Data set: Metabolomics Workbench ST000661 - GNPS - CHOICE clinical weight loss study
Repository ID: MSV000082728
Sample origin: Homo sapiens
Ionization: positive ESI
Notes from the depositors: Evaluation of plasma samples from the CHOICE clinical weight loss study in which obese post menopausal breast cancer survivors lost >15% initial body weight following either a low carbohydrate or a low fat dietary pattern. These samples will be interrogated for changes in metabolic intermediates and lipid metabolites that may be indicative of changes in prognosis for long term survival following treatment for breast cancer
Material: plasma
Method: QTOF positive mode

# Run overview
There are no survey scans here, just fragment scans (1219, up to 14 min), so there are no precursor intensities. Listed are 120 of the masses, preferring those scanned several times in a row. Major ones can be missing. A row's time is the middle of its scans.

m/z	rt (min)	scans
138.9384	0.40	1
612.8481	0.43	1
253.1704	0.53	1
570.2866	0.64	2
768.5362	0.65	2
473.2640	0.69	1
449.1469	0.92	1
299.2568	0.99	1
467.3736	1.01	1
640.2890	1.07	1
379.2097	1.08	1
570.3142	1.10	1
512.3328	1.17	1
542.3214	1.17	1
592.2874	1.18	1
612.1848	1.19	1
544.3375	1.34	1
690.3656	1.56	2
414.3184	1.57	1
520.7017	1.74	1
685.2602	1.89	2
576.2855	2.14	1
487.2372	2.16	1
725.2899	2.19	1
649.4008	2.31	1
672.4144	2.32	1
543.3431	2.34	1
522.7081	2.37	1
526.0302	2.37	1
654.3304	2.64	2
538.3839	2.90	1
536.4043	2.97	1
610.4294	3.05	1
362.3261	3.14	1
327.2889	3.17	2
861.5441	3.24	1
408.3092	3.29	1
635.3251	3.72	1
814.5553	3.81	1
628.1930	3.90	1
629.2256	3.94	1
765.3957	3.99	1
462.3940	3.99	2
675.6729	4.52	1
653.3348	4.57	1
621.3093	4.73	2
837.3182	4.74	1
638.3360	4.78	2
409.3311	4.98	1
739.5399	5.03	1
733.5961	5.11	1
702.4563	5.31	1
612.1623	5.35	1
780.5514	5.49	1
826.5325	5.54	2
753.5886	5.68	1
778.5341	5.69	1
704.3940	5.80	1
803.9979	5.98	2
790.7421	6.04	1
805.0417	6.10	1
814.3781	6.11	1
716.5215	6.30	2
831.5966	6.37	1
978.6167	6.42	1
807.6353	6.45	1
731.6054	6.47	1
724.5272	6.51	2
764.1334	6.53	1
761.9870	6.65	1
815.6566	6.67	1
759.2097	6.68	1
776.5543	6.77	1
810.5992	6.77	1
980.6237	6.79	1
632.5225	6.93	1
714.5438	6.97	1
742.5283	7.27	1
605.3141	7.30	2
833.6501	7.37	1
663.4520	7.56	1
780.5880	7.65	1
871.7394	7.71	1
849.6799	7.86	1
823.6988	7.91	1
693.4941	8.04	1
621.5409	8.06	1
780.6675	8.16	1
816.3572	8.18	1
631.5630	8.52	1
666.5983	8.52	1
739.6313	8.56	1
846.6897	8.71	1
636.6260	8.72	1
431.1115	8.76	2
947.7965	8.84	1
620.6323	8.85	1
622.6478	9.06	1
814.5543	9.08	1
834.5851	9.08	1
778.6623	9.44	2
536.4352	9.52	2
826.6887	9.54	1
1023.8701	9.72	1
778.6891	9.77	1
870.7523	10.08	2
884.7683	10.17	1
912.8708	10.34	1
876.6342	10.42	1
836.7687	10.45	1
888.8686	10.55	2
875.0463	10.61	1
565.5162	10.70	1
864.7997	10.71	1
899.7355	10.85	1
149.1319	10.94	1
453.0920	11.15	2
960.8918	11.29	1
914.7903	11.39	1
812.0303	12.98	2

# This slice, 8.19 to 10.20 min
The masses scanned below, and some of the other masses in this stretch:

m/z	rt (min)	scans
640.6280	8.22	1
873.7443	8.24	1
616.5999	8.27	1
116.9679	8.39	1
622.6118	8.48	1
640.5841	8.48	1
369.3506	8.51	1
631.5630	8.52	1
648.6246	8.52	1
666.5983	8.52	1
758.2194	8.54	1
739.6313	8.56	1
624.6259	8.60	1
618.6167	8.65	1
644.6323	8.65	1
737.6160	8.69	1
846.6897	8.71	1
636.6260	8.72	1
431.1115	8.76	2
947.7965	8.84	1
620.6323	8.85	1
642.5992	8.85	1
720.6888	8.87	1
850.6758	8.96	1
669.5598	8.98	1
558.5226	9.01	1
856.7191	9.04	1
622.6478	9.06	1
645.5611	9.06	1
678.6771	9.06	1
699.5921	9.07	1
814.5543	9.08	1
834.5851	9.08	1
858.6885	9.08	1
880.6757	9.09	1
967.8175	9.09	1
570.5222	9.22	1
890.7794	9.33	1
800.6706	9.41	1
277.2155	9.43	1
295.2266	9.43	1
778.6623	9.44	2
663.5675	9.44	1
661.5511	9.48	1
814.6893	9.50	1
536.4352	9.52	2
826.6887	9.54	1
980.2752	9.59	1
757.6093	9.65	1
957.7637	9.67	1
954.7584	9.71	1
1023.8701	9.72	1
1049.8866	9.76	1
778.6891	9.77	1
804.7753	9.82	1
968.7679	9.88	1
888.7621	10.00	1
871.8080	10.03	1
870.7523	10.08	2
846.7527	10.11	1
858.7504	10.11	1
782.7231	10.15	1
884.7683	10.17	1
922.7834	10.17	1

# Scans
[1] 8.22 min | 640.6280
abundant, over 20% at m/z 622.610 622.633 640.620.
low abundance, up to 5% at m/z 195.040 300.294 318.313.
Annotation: Reads as inorganic or metal-containing ion. Estimated probability 0.65.

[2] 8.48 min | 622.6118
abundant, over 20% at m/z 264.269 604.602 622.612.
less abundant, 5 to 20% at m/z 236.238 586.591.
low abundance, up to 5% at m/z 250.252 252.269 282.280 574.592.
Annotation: Lipid: Cer 40:1;O2 (C40H79NO3, [M+H]+). Only the total of carbons and double bonds is known.
Annotated peaks: 622.612 = precursor; 604.602 = C40H78NO2+ (loss of H2O); 586.591 = C40H76NO+ (loss of 2 H2O); 282.280 = C18H36NO+; 264.269 = C18H34N+; 236.238 = C16H30N+

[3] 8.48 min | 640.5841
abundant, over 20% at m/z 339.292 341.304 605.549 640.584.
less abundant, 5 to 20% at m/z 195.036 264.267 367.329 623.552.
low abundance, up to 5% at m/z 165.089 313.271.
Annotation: The ion is C39H78NO5+. Estimated probability 1.00. Class: Glycerolipids.
Annotated peaks: 640.584 = precursor; 605.549 = C39H73O4+ (loss of H2O + NH3); 341.304 = C21H41O3+; 339.292 = C24H37N+•

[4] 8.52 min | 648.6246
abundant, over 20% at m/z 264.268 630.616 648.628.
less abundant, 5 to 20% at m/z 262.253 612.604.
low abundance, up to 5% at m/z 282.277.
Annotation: A weak lead: Cer 42:2;O2, C42H81NO3, [M+H]+. Estimated probability 0.55.
Annotated peaks: 648.628 = precursor; 630.616 = C42H80NO2+ (loss of H2O); 264.268 = C18H34N+; 262.253 = C18H32N+

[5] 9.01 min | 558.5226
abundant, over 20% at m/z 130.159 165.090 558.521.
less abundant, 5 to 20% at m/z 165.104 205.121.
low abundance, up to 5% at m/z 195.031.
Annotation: Tentative formulas, best first: C37H68NO2+, score 0.77. If right, neutral C37H67NO2, [M+H]+. Under C37H68NO2+: assigned ions: 165.090 C10H13O2+, 130.159 C8H20N+. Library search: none.

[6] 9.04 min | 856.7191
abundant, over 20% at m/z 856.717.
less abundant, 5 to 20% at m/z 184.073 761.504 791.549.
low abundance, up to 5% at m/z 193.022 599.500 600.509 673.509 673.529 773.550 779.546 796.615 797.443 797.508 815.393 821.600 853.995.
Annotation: Likely formula C50H98NO7P ([M+H]+, ion C50H99NO7P+).

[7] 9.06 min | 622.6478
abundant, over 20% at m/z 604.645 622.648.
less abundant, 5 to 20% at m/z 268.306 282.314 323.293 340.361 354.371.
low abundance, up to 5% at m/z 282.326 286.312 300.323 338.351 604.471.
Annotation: The ion is C41H84NO2+. This scan alone may not settle the call.

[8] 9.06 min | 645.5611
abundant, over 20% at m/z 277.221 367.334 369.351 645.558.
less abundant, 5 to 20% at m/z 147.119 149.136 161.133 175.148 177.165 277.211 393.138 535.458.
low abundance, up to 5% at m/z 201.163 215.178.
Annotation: A weak lead: CE 18:4, C45H72O2, [M+H]+. This scan alone may not settle the call. Estimated probability 0.54.
Annotated peaks: 645.558 = precursor; 369.351 = C27H45+; 177.165 = C13H21+; 175.148 = C13H19+; 161.133 = C12H17+

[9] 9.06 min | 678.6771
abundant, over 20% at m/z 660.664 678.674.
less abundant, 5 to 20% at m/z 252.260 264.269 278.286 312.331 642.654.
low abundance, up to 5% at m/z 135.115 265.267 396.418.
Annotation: Tentative composition C44H88NO3+. This scan alone may not settle the call. Estimated probability 0.76.
Annotated peaks: 678.674 = precursor; 660.664 = C44H86NO2+ (loss of H2O); 642.654 = C44H84NO+ (loss of 2 H2O); 264.269 = C18H34N+

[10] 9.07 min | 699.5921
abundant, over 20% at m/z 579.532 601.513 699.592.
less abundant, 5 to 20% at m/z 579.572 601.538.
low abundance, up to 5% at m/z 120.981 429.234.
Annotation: Reads as inorganic or metal-containing ion. Estimated probability 0.80.

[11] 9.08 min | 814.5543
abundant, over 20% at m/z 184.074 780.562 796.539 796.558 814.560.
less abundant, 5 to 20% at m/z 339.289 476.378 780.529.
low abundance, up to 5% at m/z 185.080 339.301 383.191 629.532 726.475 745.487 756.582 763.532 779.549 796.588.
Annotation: Tentative composition C44H81NO10P+.

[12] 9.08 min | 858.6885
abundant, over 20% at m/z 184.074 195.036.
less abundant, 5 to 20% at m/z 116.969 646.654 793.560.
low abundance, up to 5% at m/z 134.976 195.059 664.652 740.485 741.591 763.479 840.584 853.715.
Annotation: Likely formula C49H96NO8P ([M+H]+, ion C49H97NO8P+). This scan alone may not settle the call. Estimated probability 0.72.
Annotated peaks: 184.074 = C5H15NO4P+

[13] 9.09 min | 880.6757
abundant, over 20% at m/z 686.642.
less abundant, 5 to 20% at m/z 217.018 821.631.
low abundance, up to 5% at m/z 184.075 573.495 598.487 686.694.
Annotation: A weak lead: PC 41:1, C49H96NO8P, [M+Na]+. Another ion of the same compound would help confirm this. Estimated probability 0.66.

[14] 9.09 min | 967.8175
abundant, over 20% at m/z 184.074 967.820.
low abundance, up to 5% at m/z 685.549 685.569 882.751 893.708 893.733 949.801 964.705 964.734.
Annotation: Likely formula C57H111N2O7P ([M+H]+, ion C57H112N2O7P+). Estimated probability 0.75.
Annotated peaks: 967.820 = precursor; 893.733 = C54H102O7P+ (loss of C3H10N2); 882.751 = C56H101NO4P+; 685.569 = C39H78N2O5P+; 184.074 = C5H15NO4P+

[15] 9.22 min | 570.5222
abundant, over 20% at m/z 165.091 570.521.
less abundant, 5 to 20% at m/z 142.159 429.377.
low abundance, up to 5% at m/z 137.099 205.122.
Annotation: Tentative formulas, best first: C38H68NO2+, score 0.80. If right, neutral C38H67NO2, [M+H]+. Under C38H68NO2+: fragments: 165.091 C10H13O2+, 142.159 C9H20N+. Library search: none.

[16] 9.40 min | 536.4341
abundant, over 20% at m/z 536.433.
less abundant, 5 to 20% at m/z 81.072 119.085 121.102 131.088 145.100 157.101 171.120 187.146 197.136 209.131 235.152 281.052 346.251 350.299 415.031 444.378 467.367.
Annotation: Low-mass fragments fit 157.101 C12H13+, 121.102 C9H13+, 119.085 C9H11+. Formula: undetermined. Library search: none.

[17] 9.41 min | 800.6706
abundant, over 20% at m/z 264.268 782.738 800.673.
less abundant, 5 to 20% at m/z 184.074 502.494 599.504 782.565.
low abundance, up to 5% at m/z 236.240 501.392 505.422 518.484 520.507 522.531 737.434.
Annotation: Tentative composition C50H90NO6+. This scan alone may not settle the call.

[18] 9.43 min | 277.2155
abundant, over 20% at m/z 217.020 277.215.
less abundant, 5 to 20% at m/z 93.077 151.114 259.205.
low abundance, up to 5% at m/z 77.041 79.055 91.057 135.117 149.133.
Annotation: Tentative composition C18H29O2+. Some main peaks are unassigned, so the spectrum may be mixed.

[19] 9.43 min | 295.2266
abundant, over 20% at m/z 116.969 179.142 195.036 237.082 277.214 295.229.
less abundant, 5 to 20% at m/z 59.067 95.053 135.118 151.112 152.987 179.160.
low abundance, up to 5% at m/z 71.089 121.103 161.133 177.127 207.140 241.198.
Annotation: Tentative composition C18H31O3+. Another ion of the same compound would help confirm this. Some main peaks are unassigned, so the spectrum may be mixed.

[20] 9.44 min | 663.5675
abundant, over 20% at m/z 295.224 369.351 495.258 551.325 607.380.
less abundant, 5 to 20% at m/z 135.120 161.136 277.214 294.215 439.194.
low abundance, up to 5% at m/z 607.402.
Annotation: Tentative composition C45H75O3+. Another ion of the same compound would help confirm this.

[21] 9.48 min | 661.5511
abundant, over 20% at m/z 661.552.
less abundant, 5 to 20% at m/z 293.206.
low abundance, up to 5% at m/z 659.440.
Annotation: Tentative composition C43H74NaO3+. Another ion of the same compound would help confirm this.

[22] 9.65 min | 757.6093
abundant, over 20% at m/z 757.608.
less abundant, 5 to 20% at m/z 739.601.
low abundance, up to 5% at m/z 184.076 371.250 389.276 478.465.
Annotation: Precursor loses H2O to 739.601. Tentative formulas, best first: C46H81N2O6+, score 0.14. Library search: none.

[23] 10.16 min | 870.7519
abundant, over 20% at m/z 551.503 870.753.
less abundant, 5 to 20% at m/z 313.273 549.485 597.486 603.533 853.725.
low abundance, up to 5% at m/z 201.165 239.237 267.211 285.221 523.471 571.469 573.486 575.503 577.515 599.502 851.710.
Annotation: triacylglycerol; TG 52:5; C55H96O6; [M+NH4]+.
Annotated peaks: 870.753 = precursor; 853.725 = C55H97O6+ (loss of NH3); 603.533 = C39H71O4+; 599.502 = C39H67O4+; 597.486 = C39H65O4+; 575.503 = C37H67O4+; 551.503 = C35H67O4+; 549.485 = C35H65O4+; 523.471 = C33H63O4+; 313.273 = C19H37O3+; 285.221 = C20H29O+; 267.211 = C20H27+

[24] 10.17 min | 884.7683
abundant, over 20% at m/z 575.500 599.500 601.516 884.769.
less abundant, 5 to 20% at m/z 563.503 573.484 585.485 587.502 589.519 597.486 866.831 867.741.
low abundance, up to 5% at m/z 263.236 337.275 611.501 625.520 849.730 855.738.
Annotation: Lipid: TG 53:5 (C56H98O6, [M+NH4]+). Only the total of carbons and double bonds is known.
Annotated peaks: 884.769 = precursor; 867.741 = C56H99O6+ (loss of NH3); 849.730 = C56H97O5+ (loss of H2O + NH3); 625.520 = C41H69O4+; 611.501 = C40H67O4+; 597.486 = C39H65O4+; 589.519 = C38H69O4+; 587.502 = C38H67O4+; 585.485 = C38H65O4+; 563.503 = C36H67O4+; 337.275 = C21H37O3+; 263.236 = C18H31O+

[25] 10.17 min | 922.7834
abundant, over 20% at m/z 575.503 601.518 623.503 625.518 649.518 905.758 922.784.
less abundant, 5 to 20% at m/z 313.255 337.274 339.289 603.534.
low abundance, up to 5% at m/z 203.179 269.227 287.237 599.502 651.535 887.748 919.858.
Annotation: Lipid: TG 56:7 (C59H100O6, [M+NH4]+).
Annotated peaks: 922.784 = precursor; 905.758 = C59H101O6+ (loss of NH3); 887.748 = C59H99O5+ (loss of H2O + NH3); 651.535 = C43H71O4+; 649.518 = C43H69O4+; 625.518 = C41H69O4+; 623.503 = C41H67O4+; 603.534 = C39H71O4+; 601.518 = C39H69O4+; 599.502 = C39H67O4+; 575.503 = C37H67O4+; 339.289 = C21H39O3+; 337.274 = C21H37O3+; 313.255 = C22H33O+; 287.237 = C20H31O+; 269.227 = C20H29+; 203.179 = C15H23+

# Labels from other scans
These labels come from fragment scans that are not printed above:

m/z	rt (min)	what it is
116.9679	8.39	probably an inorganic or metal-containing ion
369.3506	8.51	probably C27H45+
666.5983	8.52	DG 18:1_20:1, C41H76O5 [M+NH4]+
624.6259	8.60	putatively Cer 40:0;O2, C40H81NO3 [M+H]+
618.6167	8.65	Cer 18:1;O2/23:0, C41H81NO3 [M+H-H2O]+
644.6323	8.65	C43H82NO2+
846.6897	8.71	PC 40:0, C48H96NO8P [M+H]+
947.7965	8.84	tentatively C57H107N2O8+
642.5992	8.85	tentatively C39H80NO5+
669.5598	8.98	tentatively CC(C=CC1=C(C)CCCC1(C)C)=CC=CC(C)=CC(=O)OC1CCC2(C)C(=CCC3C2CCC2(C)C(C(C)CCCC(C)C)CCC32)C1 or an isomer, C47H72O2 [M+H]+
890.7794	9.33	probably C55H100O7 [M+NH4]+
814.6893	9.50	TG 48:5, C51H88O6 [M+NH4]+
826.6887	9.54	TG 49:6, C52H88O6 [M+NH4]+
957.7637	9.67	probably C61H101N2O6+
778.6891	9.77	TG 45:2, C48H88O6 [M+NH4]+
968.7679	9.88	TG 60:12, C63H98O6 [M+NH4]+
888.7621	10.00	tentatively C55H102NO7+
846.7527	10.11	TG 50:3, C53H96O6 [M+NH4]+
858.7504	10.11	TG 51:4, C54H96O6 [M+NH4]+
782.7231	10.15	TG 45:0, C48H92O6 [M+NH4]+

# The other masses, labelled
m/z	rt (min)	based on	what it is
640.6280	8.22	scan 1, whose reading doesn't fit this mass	unknown
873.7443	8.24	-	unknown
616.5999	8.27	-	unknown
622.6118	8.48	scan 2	Cer 40:1;O2, C40H79NO3 [M+H]+
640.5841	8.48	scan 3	C39H78NO5+
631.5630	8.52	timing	probably [M+H-H2O]+ of the molecule that gives 666.5983 (DG 18:1_20:1)
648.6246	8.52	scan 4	tentatively Cer 42:2;O2, C42H81NO3 [M+H]+
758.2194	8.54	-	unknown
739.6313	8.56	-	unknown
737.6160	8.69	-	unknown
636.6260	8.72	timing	probably [M+H]+ of the molecule that gives 618.6167 (Cer 18:1;O2/23:0)
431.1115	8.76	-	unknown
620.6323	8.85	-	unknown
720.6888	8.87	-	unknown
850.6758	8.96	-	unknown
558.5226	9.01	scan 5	unknown
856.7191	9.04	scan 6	probably C50H98NO7P [M+H]+
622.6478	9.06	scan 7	probably C41H84NO2+
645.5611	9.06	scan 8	tentatively CE 18:4, C45H72O2 [M+H]+
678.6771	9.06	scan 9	tentatively C44H88NO3+
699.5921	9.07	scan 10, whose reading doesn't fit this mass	unknown
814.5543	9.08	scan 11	tentatively C44H81NO10P+
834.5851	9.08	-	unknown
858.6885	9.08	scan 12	probably C49H96NO8P [M+H]+
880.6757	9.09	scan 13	tentatively PC 41:1, C49H96NO8P [M+Na]+
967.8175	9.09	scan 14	probably C57H111N2O7P [M+H]+
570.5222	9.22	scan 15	unknown
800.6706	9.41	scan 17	tentatively C50H90NO6+
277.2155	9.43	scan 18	tentatively C18H29O2+ (the spectrum may be mixed)
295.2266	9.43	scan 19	tentatively C18H31O3+ (the spectrum may be mixed)
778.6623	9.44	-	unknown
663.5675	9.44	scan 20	tentatively C45H75O3+
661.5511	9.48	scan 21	tentatively C43H74NaO3+
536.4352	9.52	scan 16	unknown
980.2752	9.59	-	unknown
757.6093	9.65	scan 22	unknown
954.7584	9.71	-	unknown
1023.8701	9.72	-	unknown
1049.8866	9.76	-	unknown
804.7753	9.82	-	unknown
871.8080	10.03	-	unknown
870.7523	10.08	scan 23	TG 52:5, C55H96O6 [M+NH4]+
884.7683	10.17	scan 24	TG 53:5, C56H98O6 [M+NH4]+
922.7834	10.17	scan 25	TG 56:7, C59H100O6 [M+NH4]+

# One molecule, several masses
- At 8.52 min, 2 masses probably come from one molecule, DG 18:1_20:1 (C41H76O5): 666.5983 [M+NH4]+ and 631.5630 [M+H-H2O]+.
- At 8.65 min, 2 masses probably come from one molecule, Cer 18:1;O2/23:0 (C41H81NO3): 618.6167 [M+H-H2O]+ and 636.6260 [M+H]+.